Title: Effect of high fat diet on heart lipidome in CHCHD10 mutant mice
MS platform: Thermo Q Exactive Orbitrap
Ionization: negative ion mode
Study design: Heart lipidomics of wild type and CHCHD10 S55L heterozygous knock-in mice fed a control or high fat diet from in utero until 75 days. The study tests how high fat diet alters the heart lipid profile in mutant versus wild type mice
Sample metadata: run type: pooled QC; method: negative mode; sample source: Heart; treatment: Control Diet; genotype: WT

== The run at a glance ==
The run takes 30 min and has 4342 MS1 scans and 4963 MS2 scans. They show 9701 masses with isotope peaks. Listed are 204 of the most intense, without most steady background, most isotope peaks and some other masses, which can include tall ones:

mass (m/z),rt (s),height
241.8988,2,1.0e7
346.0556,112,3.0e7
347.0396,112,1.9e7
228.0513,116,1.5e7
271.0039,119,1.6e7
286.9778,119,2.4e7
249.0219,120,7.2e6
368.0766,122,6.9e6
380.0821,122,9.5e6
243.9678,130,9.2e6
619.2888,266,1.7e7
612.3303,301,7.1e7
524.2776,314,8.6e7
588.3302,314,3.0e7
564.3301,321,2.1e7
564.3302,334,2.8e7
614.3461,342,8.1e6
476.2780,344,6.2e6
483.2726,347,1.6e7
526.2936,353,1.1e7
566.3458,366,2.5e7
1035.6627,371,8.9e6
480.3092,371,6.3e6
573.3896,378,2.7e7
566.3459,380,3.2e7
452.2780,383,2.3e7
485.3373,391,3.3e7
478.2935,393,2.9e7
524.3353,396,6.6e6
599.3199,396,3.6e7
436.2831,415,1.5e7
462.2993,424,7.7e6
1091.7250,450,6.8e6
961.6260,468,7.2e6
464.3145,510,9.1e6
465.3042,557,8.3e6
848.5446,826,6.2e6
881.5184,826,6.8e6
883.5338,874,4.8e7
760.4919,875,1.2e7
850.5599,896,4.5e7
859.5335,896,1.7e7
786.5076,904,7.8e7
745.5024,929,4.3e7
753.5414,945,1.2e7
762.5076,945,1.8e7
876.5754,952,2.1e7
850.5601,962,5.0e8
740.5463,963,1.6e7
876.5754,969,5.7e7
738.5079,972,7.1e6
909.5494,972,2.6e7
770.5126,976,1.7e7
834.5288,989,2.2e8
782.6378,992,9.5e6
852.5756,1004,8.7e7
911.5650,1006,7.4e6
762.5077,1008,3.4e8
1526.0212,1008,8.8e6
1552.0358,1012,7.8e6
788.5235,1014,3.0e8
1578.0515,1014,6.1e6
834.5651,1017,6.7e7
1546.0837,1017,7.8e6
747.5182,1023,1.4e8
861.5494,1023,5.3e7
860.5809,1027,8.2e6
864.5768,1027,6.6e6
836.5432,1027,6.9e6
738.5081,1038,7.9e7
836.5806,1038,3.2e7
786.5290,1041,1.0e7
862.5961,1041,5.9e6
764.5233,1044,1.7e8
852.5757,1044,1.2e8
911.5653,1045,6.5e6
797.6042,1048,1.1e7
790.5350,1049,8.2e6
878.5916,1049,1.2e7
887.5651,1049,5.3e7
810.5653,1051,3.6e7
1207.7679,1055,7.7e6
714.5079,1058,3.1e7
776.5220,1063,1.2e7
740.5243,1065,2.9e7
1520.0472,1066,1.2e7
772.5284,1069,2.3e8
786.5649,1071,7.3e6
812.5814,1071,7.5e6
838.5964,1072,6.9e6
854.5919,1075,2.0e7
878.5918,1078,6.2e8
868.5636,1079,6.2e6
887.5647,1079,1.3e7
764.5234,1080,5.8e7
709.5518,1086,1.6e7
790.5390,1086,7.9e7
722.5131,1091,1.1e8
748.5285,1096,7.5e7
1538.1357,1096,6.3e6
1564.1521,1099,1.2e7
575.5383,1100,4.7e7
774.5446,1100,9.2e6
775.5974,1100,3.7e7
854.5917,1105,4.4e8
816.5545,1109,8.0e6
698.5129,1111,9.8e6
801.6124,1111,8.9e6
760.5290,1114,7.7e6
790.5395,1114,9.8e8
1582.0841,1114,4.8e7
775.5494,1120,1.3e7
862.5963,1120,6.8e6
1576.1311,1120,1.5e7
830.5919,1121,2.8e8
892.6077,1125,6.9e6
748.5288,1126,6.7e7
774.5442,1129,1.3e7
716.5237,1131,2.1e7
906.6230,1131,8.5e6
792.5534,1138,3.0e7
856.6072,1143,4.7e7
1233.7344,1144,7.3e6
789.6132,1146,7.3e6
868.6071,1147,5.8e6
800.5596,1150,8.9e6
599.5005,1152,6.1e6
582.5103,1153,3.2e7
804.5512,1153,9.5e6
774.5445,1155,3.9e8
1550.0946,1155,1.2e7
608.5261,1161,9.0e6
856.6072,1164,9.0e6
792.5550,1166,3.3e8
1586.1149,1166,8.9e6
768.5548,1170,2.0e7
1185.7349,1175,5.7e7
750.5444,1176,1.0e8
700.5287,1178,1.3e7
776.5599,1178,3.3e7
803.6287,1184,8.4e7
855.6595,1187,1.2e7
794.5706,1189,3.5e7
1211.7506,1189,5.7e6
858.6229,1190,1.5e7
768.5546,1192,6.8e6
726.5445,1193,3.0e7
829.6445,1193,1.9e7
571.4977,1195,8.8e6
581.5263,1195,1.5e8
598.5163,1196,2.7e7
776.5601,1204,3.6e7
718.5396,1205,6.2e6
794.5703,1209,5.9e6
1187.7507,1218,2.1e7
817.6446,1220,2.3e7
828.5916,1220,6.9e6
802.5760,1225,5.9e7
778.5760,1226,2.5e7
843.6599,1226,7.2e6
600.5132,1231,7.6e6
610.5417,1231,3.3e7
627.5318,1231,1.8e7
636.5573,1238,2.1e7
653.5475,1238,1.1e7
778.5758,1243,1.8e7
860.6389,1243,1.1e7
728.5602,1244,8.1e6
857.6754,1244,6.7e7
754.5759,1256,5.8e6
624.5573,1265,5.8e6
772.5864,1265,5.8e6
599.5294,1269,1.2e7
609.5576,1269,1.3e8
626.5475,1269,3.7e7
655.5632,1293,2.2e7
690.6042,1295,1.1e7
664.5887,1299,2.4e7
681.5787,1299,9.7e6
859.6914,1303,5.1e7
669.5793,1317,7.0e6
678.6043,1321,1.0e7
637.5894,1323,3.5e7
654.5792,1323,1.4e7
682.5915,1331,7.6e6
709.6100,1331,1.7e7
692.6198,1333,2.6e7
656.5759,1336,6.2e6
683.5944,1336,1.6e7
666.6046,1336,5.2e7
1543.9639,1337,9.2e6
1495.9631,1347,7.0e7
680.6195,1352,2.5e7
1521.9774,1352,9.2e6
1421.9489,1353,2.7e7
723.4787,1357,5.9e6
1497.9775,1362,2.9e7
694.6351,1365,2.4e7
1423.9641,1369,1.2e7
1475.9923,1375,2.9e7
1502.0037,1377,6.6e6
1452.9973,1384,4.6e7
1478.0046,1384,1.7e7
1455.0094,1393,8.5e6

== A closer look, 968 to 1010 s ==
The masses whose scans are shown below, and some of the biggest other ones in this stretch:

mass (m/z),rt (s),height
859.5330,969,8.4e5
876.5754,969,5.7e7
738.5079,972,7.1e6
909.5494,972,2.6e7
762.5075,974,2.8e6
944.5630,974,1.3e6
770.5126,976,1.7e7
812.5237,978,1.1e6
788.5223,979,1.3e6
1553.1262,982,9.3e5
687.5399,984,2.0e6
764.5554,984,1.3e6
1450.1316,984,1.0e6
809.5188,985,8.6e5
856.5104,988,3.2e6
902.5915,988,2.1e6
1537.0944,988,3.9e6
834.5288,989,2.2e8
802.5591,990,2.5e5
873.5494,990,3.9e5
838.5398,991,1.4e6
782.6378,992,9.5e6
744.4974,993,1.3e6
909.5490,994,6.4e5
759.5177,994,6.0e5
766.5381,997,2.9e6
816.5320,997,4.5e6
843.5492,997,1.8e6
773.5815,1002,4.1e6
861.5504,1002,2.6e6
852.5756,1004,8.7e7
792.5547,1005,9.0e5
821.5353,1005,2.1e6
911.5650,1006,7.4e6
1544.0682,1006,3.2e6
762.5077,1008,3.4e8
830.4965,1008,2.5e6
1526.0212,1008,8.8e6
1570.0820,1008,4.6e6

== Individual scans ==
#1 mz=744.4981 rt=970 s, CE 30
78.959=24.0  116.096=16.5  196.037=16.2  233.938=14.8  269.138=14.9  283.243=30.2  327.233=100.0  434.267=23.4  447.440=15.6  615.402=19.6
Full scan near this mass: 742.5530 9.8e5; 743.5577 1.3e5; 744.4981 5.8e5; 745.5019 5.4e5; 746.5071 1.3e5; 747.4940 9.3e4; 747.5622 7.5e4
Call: A weak lead: PE O-38:8, C43H72NO7P, [M-H]-. Confidence 0.51.
Peaks:
434.267 = C21H41NO6P-
327.233 = C22H31O2-
283.243 = C21H31-
196.037 = C5H11NO5P-
78.959 = O3P-

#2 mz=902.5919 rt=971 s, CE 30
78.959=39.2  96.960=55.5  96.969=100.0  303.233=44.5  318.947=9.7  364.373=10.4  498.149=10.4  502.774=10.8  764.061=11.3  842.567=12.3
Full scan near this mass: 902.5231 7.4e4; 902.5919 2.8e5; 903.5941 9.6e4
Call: C51H85NO10P-; most likely C50H84NO8P as [M+HCOO]-. No structure assigned. Confidence 0.93. Class: Glycerophospholipids. A better scan would help confirm this.
Peaks:
303.233 = C20H31O2-
96.969 = H2O4P-
78.959 = O3P-

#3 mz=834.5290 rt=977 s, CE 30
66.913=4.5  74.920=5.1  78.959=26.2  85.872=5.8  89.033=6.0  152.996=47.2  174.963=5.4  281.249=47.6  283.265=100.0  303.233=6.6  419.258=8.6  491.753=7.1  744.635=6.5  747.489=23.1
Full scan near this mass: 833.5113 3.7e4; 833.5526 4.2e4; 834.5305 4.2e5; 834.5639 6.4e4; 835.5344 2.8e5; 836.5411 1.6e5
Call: Ion formula C46H77NO10P-; adduct and structure open.

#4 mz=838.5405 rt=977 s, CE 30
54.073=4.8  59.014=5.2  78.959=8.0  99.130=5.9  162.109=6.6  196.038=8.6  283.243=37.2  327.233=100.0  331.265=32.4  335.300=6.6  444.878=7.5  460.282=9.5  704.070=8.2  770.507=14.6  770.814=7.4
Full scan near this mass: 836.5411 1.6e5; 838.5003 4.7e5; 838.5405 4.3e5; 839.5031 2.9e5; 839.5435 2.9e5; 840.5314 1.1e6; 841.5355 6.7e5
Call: C49H77NO8P-; most likely C49H78NO8P as [M-H]-. No structure assigned. Confidence 0.94. Class: Glycerophospholipids.
Peaks:
460.282 = C23H43NO6P-
331.265 = C22H35O2-
327.233 = C22H31O2-
283.243 = C21H31-
196.038 = C5H11NO5P-
78.959 = O3P-
59.014 = C2H3O2-

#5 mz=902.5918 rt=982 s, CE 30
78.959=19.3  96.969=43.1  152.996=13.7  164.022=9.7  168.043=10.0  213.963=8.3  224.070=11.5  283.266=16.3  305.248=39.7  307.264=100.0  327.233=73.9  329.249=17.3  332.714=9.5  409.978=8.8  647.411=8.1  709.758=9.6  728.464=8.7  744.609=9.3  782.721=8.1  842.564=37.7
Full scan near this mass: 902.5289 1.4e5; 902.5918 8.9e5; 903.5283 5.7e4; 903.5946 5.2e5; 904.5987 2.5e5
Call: C51H85NO10P-; most likely C50H84NO8P as [M+HCOO]-. No structure assigned. Confidence 1.00. Class: Glycerophospholipids.
Peaks:
728.464 = C42H67NO7P-
329.249 = C22H33O2-
327.233 = C22H31O2-
307.264 = C20H35O2-
224.070 = C7H15NO5P-
168.043 = C4H11NO4P-
152.996 = C3H6O5P-
96.969 = H2O4P-
78.959 = O3P-

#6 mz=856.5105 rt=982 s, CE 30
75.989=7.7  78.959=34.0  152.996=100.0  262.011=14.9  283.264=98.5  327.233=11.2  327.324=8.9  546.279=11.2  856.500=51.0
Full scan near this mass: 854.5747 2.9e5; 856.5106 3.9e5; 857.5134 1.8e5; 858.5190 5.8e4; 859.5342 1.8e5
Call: [M+Na-2H]- of PS 40:6, C46H78NO10P. This ion alone may not settle the call. Confidence 0.93.
Peaks:
327.233 = C22H31O2-
283.264 = C18H35O2-
78.959 = O3P-

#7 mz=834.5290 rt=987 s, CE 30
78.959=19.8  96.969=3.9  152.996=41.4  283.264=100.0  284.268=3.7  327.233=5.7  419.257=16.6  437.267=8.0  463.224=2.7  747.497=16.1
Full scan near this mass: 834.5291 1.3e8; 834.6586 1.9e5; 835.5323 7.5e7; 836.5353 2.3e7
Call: Comes out with scan 6, and together they fit one molecule, C46H78NO10P, as [M+Na-2H]- there and [M-H]- here. Fragments are those of a phosphatidylserine. Mass fits PS 18:0_22:6, C46H78NO10P, as [M-H]-.
Peaks:
747.497 = C43H72O8P-
437.267 = C21H42O7P-
419.257 = C21H40O6P-
327.233 = C22H31O2-
283.264 = C18H35O2-
152.996 = C3H6O5P-
78.959 = O3P-

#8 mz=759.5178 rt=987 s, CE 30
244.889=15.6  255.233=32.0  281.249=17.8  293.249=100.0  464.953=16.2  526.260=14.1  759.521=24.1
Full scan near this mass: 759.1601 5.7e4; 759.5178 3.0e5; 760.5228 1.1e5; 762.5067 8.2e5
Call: Ion formula probably C41H76O10P-.
Peaks:
759.521 = C41H76O10P- precursor
293.249 = C19H33O2-
281.249 = C18H33O2-
255.233 = C16H31O2-

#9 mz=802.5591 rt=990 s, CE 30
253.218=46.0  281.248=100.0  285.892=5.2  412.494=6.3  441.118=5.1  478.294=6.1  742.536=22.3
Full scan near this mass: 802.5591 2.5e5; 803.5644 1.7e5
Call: Lipid: PC 16:1_18:1 (C42H80NO8P, [M+HCOO]-).
Peaks:
478.294 = C23H45NO7P-
281.248 = C18H33O2-
253.218 = C16H29O2-

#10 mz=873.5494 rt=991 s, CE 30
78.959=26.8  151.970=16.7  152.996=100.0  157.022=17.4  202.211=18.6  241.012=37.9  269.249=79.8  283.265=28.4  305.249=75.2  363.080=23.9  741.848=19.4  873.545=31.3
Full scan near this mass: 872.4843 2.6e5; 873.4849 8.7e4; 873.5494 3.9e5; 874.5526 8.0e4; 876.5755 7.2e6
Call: Fragments are those of a phosphatidylinositol. Mass fits PI 17:0_20:3, C46H83O13P, as [M-H]-. Chain lengths come from the fragments; sn-positions and double-bond positions are open.
Peaks:
873.545 = C46H82O13P- precursor
363.080 = C21H16O4P-
305.249 = C20H33O2-
283.265 = C18H35O2-
269.249 = C17H33O2-
241.012 = C6H10O8P-
152.996 = C3H6O5P-
78.959 = O3P-

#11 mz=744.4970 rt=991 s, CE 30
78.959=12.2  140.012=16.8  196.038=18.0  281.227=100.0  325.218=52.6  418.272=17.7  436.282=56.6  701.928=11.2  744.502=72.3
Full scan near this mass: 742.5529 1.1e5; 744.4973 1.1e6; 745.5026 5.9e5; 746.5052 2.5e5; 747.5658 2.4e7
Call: [M-H]- of PE O-38:8, C43H72NO7P. Confidence 0.94.
Peaks:
744.502 = C43H71NO7P- precursor
436.282 = C21H43NO6P-
418.272 = C21H41NO5P-
325.218 = C22H29O2-
281.227 = C21H29-
196.038 = C5H11NO5P-
140.012 = C2H7NO4P-
78.959 = O3P-

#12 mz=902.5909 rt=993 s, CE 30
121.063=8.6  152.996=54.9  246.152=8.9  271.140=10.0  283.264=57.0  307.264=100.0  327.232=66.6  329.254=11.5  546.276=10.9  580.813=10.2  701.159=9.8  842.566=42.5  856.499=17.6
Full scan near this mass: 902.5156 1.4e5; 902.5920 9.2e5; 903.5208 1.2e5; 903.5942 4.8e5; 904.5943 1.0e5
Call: Fragments are those of a phosphatidylcholine. Mass fits PC 20:2_22:6, C50H84NO8P, as [M+HCOO]-.
Peaks:
546.276 = C30H43O7P-•
327.232 = C22H31O2-
307.264 = C20H35O2-
283.264 = C18H35O2-
152.996 = C3H6O5P-

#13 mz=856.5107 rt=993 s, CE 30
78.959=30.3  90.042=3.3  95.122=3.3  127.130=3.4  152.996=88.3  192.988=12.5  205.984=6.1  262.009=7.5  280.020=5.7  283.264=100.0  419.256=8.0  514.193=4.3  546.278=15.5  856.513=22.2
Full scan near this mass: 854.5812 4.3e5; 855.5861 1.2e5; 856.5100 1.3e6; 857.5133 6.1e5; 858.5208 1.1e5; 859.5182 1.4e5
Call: [M+Na-2H]- of PS 40:6, C46H78NO10P. This ion alone may not settle the call. Confidence 0.93.
Peaks:
856.513 = C46H76NNaO10P- precursor
283.264 = C18H35O2-
280.020 = C6H12NNaO8P-
262.009 = C6H10NNaO7P-
205.984 = C3H6NNaO6P-
192.988 = C3H7NaO6P-
78.959 = O3P-

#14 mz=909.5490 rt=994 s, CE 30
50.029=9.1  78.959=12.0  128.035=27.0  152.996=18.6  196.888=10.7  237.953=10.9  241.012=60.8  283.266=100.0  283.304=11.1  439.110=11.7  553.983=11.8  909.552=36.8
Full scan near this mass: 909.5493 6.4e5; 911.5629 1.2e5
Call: Ion formula probably C49H82O13P-. A better scan would help confirm this.

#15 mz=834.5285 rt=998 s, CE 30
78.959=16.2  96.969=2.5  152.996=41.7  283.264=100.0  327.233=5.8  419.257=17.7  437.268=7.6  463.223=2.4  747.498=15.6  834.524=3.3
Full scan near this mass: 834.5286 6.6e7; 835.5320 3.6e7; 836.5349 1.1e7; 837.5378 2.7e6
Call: This mass peaks at the same time as that of scan 6, and the two masses fit one molecule, C46H78NO10P, as [M+Na-2H]- there and [M-H]- here. Fragments are those of a phosphatidylserine. Mass fits PS 18:0_22:6, C46H78NO10P, as [M-H]-. Double-bond positions are not determined.
Peaks:
834.524 = C46H77NO10P- precursor
747.498 = C43H72O8P-
437.268 = C21H42O7P-
419.257 = C21H40O6P-
327.233 = C22H31O2-
283.264 = C18H35O2-
152.996 = C3H6O5P-
78.959 = O3P-

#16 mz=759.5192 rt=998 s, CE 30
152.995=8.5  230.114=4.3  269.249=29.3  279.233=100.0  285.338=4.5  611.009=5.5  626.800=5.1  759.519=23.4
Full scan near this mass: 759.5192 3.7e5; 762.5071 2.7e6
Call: Fragments are those of a phosphatidylglycerol (or its isomer BMP). Mass fits PG 17:0_18:2, C41H77O10P, as [M-H]-.
Peaks:
759.519 = C41H76O10P- precursor
279.233 = C18H31O2-
269.249 = C17H33O2-
152.995 = C3H6O5P-

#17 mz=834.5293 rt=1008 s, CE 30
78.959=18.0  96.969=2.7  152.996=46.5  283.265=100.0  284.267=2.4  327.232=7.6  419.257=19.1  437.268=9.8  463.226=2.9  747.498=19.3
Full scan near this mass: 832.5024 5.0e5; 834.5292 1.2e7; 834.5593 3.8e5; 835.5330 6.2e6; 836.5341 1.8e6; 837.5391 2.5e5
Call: This mass peaks at the same time as that of scan 6, and together they fit one molecule, C46H78NO10P, as [M+Na-2H]- there and [M-H]- here. Fragments are those of a phosphatidylserine. Mass fits PS 18:0_22:6, C46H78NO10P, as [M-H]-.
Peaks:
747.498 = C43H72O8P-
437.268 = C21H42O7P-
419.257 = C21H40O6P-
327.232 = C22H31O2-
283.265 = C18H35O2-
152.996 = C3H6O5P-
78.959 = O3P-

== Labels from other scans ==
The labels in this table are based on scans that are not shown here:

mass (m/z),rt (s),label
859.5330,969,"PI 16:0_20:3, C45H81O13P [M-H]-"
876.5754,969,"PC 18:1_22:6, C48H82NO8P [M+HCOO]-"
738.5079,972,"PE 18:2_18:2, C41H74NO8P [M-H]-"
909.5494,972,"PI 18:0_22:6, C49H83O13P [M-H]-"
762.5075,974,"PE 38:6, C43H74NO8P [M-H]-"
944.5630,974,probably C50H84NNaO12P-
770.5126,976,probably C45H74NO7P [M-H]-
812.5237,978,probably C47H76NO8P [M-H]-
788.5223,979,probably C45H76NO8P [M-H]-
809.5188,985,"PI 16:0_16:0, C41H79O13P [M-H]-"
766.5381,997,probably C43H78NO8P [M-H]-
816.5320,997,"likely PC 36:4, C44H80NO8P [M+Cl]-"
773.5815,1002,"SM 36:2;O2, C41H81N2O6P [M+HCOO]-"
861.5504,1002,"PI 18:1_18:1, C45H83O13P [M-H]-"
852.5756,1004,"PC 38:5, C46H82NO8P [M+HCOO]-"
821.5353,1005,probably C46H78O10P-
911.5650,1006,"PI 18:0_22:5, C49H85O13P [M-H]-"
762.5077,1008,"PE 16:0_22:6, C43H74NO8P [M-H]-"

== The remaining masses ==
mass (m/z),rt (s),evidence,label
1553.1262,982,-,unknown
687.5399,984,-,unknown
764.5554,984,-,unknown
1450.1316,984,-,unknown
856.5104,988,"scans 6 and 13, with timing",probably [M+Na-2H]- of the molecule that gives 834.5288 (PS 18:0_22:6)
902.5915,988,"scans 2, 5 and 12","PC 20:2_22:6, C50H84NO8P [M+HCOO]-"
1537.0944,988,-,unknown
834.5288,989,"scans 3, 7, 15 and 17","PS 18:0_22:6, C46H78NO10P [M-H]-"
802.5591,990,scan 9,"PC 16:1_18:1, C42H80NO8P [M+HCOO]-"
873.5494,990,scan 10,"PI 17:0_20:3, C46H83O13P [M-H]-"
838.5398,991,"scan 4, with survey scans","probably an isotope peak of 834.5288, and not the ion that its scan alone suggests"
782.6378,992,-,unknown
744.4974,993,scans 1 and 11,"PE O-38:8, C43H72NO7P [M-H]-"
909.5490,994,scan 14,tentatively C49H82O13P-
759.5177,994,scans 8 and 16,"PG 17:0_18:2 or its isomer BMP, C41H77O10P [M-H]-"
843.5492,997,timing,probably [M+NO3]- of the molecule that gives 816.5320 (likely PC 36:4)
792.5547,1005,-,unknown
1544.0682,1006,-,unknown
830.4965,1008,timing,probably [M-H+HCOONa]- of the molecule that gives 762.5077 (PE 16:0_22:6)
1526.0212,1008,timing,probably [2M-H]- of the molecule that gives 762.5077 (PE 16:0_22:6)
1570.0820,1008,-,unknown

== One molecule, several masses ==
- At 989 s, 2 masses probably come from one molecule, PS 18:0_22:6 (C46H78NO10P): 834.5288 [M-H]- and 856.5104 [M+Na-2H]-.
- At 997 s, 2 masses probably come from one molecule, likely PC 36:4 (C44H80NO8P): 816.5320 [M+Cl]- and 843.5492 [M+NO3]-.
- At 1008 s, 3 masses probably come from one molecule, PE 16:0_22:6 (C43H74NO8P): 762.5077 [M-H]-, 830.4965 [M-H+HCOONa]- and 1526.0212 [2M-H]-.